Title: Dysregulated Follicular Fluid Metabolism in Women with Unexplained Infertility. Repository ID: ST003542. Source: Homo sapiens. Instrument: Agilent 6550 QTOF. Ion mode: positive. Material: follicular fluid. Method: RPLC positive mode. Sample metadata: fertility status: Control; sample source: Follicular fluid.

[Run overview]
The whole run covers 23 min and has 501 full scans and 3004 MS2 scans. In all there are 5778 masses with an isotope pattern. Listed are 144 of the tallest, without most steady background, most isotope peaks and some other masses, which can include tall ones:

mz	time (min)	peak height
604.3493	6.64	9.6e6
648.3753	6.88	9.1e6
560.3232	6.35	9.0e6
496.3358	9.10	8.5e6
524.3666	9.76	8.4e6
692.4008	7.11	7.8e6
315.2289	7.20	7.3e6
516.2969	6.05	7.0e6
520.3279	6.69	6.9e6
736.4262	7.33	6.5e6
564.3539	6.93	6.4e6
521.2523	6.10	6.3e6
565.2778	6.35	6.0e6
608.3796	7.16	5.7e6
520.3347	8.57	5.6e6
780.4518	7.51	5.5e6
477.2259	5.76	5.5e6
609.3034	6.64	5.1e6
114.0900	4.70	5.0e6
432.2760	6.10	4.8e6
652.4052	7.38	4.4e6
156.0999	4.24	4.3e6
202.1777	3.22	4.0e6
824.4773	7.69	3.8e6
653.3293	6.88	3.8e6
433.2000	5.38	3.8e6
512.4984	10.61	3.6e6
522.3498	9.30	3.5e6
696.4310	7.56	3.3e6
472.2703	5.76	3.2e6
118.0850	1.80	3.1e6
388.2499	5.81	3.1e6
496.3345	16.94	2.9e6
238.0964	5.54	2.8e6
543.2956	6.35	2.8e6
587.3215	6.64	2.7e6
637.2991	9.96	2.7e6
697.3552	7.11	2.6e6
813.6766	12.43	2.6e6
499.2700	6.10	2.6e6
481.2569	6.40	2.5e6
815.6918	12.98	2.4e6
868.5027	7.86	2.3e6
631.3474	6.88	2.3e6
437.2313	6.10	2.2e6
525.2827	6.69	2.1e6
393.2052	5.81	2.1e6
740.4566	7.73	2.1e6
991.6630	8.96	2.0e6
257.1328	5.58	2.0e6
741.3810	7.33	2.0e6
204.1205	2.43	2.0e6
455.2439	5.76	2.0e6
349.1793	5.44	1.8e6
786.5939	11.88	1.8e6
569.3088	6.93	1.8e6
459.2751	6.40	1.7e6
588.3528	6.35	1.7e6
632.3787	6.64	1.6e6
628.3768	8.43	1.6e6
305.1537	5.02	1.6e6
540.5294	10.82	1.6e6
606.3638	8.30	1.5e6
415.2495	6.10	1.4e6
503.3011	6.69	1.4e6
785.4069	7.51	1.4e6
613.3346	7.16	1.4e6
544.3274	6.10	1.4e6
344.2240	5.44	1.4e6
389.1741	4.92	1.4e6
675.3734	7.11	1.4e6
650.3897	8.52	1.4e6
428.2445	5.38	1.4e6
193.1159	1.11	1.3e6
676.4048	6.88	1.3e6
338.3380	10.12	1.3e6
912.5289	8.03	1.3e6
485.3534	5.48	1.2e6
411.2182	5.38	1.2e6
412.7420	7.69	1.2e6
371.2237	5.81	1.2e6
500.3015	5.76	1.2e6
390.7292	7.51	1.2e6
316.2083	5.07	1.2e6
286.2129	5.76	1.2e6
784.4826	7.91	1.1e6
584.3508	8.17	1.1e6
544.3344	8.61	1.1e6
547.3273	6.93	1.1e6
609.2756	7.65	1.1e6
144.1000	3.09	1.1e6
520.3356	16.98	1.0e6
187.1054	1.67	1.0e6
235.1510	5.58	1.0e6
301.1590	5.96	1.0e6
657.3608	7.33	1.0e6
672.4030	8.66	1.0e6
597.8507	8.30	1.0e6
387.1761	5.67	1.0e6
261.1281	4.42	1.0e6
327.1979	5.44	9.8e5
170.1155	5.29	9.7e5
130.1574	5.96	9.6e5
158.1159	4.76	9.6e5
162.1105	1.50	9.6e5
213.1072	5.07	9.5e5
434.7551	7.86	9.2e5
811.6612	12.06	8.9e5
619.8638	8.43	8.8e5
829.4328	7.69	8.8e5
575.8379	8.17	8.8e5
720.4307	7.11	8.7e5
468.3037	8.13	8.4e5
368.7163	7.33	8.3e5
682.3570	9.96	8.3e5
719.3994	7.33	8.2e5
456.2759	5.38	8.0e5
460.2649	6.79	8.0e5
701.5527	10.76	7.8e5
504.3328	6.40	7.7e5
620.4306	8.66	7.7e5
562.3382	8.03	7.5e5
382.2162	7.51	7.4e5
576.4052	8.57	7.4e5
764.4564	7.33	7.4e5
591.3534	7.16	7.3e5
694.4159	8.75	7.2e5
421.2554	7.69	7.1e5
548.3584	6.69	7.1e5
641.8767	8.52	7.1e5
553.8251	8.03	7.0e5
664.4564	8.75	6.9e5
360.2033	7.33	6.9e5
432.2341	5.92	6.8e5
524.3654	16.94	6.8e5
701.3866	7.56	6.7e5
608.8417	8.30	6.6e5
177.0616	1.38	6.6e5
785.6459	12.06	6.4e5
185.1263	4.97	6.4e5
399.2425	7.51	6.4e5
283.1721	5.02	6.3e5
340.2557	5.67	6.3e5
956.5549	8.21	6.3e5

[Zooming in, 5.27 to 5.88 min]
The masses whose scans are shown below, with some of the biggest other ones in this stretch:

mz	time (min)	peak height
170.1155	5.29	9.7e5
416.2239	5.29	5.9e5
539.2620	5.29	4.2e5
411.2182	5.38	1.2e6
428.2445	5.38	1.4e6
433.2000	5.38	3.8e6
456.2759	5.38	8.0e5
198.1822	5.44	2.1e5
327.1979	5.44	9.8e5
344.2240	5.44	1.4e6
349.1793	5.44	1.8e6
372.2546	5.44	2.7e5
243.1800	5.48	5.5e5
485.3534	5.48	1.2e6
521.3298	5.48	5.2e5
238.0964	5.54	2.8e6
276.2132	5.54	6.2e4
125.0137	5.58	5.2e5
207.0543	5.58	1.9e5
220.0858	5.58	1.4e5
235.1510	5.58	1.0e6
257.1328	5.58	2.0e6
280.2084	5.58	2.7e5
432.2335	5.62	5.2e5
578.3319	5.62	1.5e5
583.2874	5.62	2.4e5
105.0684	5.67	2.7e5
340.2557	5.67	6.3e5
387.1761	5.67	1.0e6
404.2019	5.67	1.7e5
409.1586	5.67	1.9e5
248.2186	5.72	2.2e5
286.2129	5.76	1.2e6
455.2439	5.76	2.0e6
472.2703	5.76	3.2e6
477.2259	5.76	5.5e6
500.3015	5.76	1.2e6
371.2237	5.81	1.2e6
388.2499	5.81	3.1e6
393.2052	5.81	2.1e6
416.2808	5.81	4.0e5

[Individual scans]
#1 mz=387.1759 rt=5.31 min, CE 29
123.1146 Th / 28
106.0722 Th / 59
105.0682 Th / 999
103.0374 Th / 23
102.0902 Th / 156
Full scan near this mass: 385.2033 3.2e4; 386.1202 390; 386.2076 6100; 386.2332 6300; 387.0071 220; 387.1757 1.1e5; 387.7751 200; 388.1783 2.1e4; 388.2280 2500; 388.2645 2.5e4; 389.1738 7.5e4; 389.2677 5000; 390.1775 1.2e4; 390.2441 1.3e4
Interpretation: Likely formula C22H26O6 ([M+H]+, ion C22H27O6+).
Candidates for C22H26O6 [M+H]+, with the chance of each: 0.51 Cc1ccc(C2OC3COC(c4ccc(C)cc4)OC3C(C(O)CO)O2)cc1; 0.05 Cc1ccc(C2OCC(C3OC(c4ccc(C)cc4)OC3C(O)CO)O2)cc1; 0.04 Cc1ccc(C2OCC(C(O)C(O)C3COC(c4ccc(C)cc4)O3)O2)cc1; 0.40 none of these
Assigned peaks: 105.0682: C8H9+

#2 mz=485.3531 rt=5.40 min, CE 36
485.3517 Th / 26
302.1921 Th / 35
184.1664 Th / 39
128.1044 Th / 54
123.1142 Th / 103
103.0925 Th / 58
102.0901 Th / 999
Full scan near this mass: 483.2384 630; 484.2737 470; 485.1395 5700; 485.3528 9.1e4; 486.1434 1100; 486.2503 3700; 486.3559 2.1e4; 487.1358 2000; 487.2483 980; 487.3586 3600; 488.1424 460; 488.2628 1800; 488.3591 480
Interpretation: Likely formula C26H48N2O6 ([M+H]+, ion C26H49N2O6+).
Candidates for C26H48N2O6 [M+H]+, with the chance of each: 0.60 CC1(C)CC(OC(=O)CCC(=O)OC2CC(C)(C)N(CCO)C(C)(C)C2)CC(C)(C)N1CCO; 0.04 CCON1C(C)(C)CC(OC(=O)CCC(=O)OC2CC(C)(C)N(OCC)C(C)(C)C2)CC1(C)C; 0.36 none of these
Assigned peaks: 485.3517: C26H49N2O6+ precursor; 102.0901: C5H12NO+

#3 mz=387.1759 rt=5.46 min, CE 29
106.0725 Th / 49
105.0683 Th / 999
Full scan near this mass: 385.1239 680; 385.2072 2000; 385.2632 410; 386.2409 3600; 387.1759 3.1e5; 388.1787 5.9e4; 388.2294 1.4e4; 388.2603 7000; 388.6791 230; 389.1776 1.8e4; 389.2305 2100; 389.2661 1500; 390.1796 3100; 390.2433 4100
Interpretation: Tentatively Cc1ccc(C2OC3COC(c4ccc(C)cc4)OC3C(C(O)CO)O2)cc1 (C22H26O6, [M+H]+).
Candidates for C22H26O6 [M+H]+, with the chance of each: 0.50 Cc1ccc(C2OC3COC(c4ccc(C)cc4)OC3C(C(O)CO)O2)cc1; 0.05 Cc1ccc(C2OCC(C3OC(c4ccc(C)cc4)OC3C(O)CO)O2)cc1; 0.04 Cc1ccc(C2OCC(C(O)C(O)C3COC(c4ccc(C)cc4)O3)O2)cc1; 0.41 none of these
Assigned peaks: 105.0683: C8H9+

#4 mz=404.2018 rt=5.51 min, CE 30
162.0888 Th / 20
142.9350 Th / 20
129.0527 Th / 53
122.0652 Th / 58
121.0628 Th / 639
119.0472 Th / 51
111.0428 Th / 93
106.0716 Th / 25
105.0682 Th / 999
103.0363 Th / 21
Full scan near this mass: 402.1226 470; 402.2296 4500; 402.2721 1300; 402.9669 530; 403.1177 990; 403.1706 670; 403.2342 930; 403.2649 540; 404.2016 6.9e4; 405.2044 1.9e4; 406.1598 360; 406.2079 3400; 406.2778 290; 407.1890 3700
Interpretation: Comes out with scan 3, and the two masses fit one molecule, C22H26O6, as [M+H]+ there and [M+NH4]+ here. So this ion is probably C22H30NO6+.
Candidates for C22H26O6 [M+NH4]+, with the chance of each: 0.47 Cc1ccc(C2OC3COC(c4ccc(C)cc4)OC3C(C(O)CO)O2)cc1; 0.09 Cc1ccc(C2OCC(C(O)C(O)C3COC(c4ccc(C)cc4)O3)O2)cc1; 0.04 Cc1ccccc1C1OC2COC(c3ccccc3C)OC2C(C(O)CO)O1; 0.03 Cc1ccc(C2OCC(C3OC(c4ccc(C)cc4)OC3C(O)CO)O2)cc1; 0.37 none of these
Assigned peaks: 129.0527: C6H9O3+; 121.0628: C8H9O+; 119.0472: C8H7O+; 111.0428: C6H7O2+; 105.0682: C8H9+

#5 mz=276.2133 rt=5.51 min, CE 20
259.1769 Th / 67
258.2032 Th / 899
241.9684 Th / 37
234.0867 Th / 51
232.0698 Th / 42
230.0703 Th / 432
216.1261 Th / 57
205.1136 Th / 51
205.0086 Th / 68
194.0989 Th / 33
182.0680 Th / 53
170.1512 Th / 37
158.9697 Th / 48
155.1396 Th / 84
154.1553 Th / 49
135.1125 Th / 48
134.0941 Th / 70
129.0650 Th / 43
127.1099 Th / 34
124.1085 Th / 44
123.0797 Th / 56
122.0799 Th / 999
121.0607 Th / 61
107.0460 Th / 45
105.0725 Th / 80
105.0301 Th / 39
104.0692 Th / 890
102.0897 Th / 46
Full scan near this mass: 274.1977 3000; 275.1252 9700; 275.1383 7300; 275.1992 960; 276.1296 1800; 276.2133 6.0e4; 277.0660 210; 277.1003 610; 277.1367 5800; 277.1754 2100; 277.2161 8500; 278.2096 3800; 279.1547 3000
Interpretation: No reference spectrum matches. No confident formula. Precursor loses H2O to 258.2032.

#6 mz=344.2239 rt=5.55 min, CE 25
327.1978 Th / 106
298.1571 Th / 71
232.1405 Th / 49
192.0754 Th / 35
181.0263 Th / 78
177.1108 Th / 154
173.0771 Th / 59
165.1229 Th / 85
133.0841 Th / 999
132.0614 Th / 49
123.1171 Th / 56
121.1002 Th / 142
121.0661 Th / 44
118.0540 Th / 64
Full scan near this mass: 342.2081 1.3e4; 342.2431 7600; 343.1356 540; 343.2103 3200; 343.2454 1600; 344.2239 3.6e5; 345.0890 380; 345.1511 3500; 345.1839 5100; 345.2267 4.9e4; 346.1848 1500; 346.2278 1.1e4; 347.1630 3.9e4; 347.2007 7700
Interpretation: heptaethylene glycol, OCCOCCOCCOCCOCCOCCOCCO; C14H30O8, [M+NH4]+. No standard was run.
Candidates for C14H30O8 [M+NH4]+, with the chance of each: 0.92 heptaethylene glycol, OCCOCCOCCOCCOCCOCCOCCO; 0.08 none of these
Assigned peaks: 327.1978: C14H31O8+ (NH3 lost); 177.1108: C8H17O4+ from *CCOCCOCCOCCO; 133.0841: C6H13O3+ from *CCOCCOCCO; 121.1002: C9H13+

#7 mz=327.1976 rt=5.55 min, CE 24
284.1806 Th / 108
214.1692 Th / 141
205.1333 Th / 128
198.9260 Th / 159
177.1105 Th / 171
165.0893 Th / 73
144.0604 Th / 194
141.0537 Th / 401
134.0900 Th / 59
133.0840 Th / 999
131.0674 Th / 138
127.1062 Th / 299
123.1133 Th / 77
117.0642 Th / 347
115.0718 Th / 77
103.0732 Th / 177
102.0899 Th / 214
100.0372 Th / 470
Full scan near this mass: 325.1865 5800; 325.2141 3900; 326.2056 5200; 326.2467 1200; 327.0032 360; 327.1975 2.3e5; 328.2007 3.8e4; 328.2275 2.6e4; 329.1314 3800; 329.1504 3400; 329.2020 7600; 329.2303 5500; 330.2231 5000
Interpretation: Elutes with scan 6, and together they fit one molecule, C14H30O8, as [M+NH4]+ there and [M+H]+ here. Tentatively heptaethylene glycol, OCCOCCOCCOCCOCCOCCOCCO (C14H30O8, [M+H]+).

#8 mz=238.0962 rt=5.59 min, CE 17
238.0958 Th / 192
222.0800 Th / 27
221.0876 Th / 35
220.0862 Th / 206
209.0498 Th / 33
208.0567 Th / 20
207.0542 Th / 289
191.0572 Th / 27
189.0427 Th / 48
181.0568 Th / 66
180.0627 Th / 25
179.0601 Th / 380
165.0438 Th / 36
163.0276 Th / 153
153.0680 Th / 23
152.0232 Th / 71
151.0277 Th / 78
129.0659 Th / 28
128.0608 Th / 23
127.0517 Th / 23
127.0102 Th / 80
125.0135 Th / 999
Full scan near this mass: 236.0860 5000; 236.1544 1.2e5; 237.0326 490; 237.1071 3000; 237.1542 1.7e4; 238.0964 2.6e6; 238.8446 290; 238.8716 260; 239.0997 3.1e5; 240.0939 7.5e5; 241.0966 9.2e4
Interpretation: [M+H]+ of C13H16ClNO, probably Ketamine, CNC1(c2ccccc2Cl)CCCCC1=O. Likely class: Benzene and substituted derivatives. This scan alone may not settle the call.
Candidates for C13H16ClNO [M+H]+, with the chance of each: 0.79 Ketamine, CNC1(c2ccccc2Cl)CCCCC1=O; 0.04 1-(2-chlorophenyl)-2-methyliminocyclohexan-1-ol, CN=C1CCCCC1(O)c1ccccc1Cl; 0.17 none of these
Assigned peaks: 238.0958: C13H17ClNO+ precursor; 220.0862: C13H15ClN+ (H2O lost); 207.0542: C12H12ClO+ (CH5N lost); 179.0601: C11H12Cl+ (C2H5NO lost); 125.0135: C7H6Cl+ chlorobenzyl

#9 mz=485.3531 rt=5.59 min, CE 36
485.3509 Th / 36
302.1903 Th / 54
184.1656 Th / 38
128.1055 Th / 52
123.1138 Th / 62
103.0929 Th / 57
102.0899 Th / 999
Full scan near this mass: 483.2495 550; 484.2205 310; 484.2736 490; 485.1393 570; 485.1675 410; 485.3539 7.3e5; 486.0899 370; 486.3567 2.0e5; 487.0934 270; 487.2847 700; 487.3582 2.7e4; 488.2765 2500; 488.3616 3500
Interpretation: Likely formula C26H48N2O6 ([M+H]+, ion C26H49N2O6+).
Candidates for C26H48N2O6 [M+H]+, with the chance of each: 0.60 CC1(C)CC(OC(=O)CCC(=O)OC2CC(C)(C)N(CCO)C(C)(C)C2)CC(C)(C)N1CCO; 0.04 CCON1C(C)(C)CC(OC(=O)CCC(=O)OC2CC(C)(C)N(OCC)C(C)(C)C2)CC1(C)C; 0.36 none of these
Assigned peaks: 485.3509: C26H49N2O6+ precursor; 128.1055: C7H14NO+; 102.0899: C5H12NO+

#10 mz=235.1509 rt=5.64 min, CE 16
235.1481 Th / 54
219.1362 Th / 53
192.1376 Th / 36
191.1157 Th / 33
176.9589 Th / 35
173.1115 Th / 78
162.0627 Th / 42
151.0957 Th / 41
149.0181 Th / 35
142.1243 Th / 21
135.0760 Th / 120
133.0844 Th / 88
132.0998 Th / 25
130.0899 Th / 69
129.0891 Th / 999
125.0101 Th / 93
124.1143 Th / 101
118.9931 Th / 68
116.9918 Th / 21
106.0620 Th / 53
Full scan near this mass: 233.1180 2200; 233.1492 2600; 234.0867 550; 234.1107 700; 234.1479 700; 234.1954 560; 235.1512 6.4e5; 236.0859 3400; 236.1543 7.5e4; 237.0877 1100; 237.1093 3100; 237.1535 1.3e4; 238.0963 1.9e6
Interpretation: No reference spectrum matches. Tentative formulas, best first: C11H23O5+ 0.16.

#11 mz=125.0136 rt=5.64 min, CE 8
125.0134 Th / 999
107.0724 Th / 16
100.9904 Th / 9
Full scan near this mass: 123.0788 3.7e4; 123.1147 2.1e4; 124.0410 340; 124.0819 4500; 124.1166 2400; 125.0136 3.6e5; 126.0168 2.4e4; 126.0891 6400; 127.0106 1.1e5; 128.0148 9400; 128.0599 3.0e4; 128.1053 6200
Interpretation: Comes out with scan 8, whose fragments include this mass, so it may be a piece formed before the scan. Without that clue: Ion formula probably C7H6Cl+. Possibly formed in the source.

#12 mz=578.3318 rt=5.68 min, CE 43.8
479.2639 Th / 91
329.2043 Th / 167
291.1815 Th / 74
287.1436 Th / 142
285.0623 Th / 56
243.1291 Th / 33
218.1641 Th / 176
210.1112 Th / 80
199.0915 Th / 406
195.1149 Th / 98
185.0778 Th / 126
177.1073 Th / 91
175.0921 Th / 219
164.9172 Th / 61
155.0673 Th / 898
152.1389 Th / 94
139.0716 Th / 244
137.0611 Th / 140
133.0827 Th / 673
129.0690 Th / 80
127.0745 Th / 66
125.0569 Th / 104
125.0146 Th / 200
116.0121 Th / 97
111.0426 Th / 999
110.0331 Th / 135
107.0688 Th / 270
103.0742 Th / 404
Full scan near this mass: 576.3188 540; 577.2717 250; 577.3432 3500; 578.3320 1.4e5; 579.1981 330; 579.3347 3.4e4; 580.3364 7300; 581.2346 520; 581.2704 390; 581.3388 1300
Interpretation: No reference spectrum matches. No confident formula. Fragments with one fitting formula: 129.0690 C10H9+, 127.0745 C7H11O2+, 110.0331 C4H4N3O+, 107.0688 C4H11O3+.

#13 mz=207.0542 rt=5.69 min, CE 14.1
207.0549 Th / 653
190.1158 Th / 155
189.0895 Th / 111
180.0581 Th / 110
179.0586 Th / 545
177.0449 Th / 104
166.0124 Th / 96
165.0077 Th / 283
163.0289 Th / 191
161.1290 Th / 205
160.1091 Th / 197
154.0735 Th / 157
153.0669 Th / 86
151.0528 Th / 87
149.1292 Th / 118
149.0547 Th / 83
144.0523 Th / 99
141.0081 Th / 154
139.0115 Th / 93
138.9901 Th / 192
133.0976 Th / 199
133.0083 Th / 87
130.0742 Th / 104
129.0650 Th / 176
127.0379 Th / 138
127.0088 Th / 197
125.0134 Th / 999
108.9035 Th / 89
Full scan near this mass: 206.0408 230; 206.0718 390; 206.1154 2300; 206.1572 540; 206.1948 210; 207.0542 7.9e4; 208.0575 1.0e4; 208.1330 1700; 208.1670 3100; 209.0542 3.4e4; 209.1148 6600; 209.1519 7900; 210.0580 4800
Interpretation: Comes out with scan 8, whose fragments include this mass, so it may be a piece broken off in the ion source. Going by this scan only: Composition C12H12ClO+; not identified further. This scan alone may not settle the call.

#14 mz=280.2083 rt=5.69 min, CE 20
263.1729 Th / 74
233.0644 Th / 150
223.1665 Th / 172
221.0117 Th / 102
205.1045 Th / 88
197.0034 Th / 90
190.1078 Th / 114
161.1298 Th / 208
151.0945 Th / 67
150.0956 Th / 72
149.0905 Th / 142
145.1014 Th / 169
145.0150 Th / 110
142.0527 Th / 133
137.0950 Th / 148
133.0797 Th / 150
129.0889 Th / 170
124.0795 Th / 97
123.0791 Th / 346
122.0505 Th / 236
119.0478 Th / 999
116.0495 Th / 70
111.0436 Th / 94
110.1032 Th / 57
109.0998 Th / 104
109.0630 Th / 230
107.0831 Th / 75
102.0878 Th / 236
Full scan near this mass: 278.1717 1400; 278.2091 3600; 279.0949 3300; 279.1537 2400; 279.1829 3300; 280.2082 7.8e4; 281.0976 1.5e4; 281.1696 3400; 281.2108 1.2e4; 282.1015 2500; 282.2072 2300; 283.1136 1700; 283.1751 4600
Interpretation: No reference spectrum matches. Tentative formulas, best first: C13H30NO5+ 0.15. Fragments with one fitting formula: 109.0998 C8H13+.

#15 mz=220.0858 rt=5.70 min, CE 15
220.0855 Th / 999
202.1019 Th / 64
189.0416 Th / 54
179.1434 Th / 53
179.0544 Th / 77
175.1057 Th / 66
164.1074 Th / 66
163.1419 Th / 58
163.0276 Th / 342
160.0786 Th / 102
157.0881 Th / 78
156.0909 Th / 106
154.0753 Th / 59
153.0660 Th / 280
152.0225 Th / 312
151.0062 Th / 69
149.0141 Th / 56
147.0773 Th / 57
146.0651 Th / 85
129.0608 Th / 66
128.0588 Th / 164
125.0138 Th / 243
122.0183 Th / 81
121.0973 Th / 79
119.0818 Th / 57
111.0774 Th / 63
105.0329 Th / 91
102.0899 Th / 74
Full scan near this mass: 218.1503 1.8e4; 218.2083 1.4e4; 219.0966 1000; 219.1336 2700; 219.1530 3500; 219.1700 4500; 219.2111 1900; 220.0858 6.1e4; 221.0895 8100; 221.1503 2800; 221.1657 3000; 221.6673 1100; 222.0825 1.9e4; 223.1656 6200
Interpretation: Comes out with scan 8, whose fragments include this mass, so it may be a piece formed before the scan. Without that clue: Composition C13H15ClN+; not identified further. This scan alone may not settle the call.

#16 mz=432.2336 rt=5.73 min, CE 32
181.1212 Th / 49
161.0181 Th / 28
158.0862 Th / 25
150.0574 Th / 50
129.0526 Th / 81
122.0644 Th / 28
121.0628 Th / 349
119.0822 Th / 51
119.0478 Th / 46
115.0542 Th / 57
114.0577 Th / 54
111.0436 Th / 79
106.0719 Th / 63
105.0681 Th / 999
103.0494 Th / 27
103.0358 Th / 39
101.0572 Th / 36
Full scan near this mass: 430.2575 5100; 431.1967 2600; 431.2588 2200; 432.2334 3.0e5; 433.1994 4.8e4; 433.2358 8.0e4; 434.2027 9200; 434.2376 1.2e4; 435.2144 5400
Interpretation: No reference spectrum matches. No confident formula. Fragments with one fitting formula: 115.0542 C9H7+, 111.0436 C6H7O2+, 105.0681 C8H9+.

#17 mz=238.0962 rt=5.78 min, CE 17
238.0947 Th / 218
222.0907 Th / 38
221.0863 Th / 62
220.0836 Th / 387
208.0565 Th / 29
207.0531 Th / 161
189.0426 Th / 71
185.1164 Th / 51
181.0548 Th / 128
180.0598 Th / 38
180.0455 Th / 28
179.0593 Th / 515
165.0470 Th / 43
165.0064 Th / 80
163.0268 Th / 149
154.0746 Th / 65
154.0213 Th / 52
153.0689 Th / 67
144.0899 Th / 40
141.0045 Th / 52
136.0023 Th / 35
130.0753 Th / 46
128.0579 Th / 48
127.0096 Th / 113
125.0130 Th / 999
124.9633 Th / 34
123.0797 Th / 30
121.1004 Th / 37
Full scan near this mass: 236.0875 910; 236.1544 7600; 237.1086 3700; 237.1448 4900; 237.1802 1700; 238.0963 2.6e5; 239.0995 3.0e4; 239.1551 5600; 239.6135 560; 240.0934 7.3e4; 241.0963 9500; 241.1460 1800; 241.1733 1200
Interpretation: Ion formula probably C13H17ClNO+. This scan alone may not settle the call. Some main peaks are unassigned, so the spectrum may be mixed.

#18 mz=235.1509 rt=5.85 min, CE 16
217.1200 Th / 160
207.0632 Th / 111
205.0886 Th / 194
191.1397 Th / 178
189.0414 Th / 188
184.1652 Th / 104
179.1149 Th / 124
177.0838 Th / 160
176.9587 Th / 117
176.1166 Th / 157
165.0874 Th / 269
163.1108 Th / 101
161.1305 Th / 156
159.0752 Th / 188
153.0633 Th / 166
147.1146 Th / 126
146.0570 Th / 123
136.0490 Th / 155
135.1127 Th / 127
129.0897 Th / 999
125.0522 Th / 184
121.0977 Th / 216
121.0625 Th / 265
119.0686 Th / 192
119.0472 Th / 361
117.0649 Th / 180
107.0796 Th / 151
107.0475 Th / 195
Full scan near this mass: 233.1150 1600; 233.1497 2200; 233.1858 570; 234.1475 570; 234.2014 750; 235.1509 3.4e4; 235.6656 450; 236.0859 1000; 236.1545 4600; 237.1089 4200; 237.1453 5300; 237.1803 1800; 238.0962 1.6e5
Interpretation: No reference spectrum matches. No confident formula. Fragments with one fitting formula: 161.1305 C12H17+, 119.0686 C5H11O3+.

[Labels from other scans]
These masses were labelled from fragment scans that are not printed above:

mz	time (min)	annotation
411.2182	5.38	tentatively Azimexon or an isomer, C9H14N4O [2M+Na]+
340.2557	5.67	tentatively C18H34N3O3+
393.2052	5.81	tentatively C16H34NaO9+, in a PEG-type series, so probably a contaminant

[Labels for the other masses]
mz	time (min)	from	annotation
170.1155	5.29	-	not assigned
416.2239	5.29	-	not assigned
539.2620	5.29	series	probably an ethoxylated polymer, in a series with steps of C2H4O
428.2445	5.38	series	probably an ethoxylated polymer, in a series with steps of C2H4O
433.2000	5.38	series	probably an ethoxylated polymer, in a series with steps of C2H4O
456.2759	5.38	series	probably an ethoxylated polymer, in a series with steps of C2H4O
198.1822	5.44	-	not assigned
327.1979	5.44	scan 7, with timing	probably [M+H]+ of the molecule that gives 344.2240 (heptaethylene glycol), usually a lab contaminant
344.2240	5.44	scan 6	heptaethylene glycol, C14H30O8 [M+NH4]+, usually a lab contaminant
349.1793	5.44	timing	probably [M+Na]+ of the molecule that gives 344.2240 (heptaethylene glycol), usually a lab contaminant
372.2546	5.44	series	probably an ethoxylated polymer, in a series with steps of C2H4O
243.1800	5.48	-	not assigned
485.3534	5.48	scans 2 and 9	probably C26H48N2O6 [M+H]+
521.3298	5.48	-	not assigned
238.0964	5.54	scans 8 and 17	likely Ketamine, C13H16ClNO [M+H]+
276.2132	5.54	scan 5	not assigned
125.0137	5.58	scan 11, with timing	C7H6Cl+, probably an in-source fragment of the molecule that gives 238.0964 (likely Ketamine)
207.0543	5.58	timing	probably an in-source fragment of the molecule that gives 238.0964 (likely Ketamine)
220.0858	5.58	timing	probably an in-source fragment of the molecule that gives 238.0964 (likely Ketamine)
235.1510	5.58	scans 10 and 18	not assigned
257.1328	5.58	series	probably an ethoxylated polymer, in a series with steps of C2H4O
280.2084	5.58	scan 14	not assigned
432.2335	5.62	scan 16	not assigned
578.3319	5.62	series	probably an ethoxylated polymer, in a series with steps of C2H4O
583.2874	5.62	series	probably an ethoxylated polymer, in a series with steps of C2H4O
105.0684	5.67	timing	probably an in-source fragment of the molecule that gives 387.1761 (C22H26O6)
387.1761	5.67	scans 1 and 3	tentatively Cc1ccc(C2OC3COC(c4ccc(C)cc4)OC3C(C(O)CO)O2)cc1, C22H26O6 [M+H]+
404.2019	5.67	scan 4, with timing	probably [M+NH4]+ of the molecule that gives 387.1761 (C22H26O6)
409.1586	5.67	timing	probably [M+Na]+ of the molecule that gives 387.1761 (C22H26O6)
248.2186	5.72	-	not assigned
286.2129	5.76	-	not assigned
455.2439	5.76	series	probably an ethoxylated polymer, in a series with steps of C2H4O
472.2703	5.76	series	probably an ethoxylated polymer, in a series with steps of C2H4O
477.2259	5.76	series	probably an ethoxylated polymer, in a series with steps of C2H4O
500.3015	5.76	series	probably an ethoxylated polymer, in a series with steps of C2H4O
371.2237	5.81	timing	probably [M+H]+ of the molecule that gives 393.2052 (tentatively C16H34O9), in a PEG-type series, so probably a contaminant
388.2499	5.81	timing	probably [M+NH4]+ of the molecule that gives 393.2052 (tentatively C16H34O9), in a PEG-type series, so probably a contaminant
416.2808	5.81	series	probably an ethoxylated polymer, in a series with steps of C2H4O

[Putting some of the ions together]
- At 5.44 min, 3 masses probably come from one molecule, heptaethylene glycol (C14H30O8), usually a lab contaminant: 344.2240 [M+NH4]+, 327.1979 [M+H]+ and 349.1793 [M+Na]+.
- At 5.54 min, 4 masses probably come from one molecule, likely Ketamine (C13H16ClNO): 238.0964 [M+H]+, 125.0137 fragment, 207.0543 fragment and 220.0858 fragment.
- At 5.67 min, 4 masses probably come from one molecule, tentatively Cc1ccc(C2OC3COC(c4ccc(C)cc4)OC3C(C(O)CO)O2)cc1 (C22H26O6): 387.1761 [M+H]+, 409.1586 [M+Na]+, 404.2019 [M+NH4]+ and 105.0684 fragment.
- At 5.81 min, 3 masses probably come from one molecule, C16H34O9, in a PEG-type series, so probably a contaminant: 393.2052 [M+Na]+, 371.2237 [M+H]+ and 388.2499 [M+NH4]+.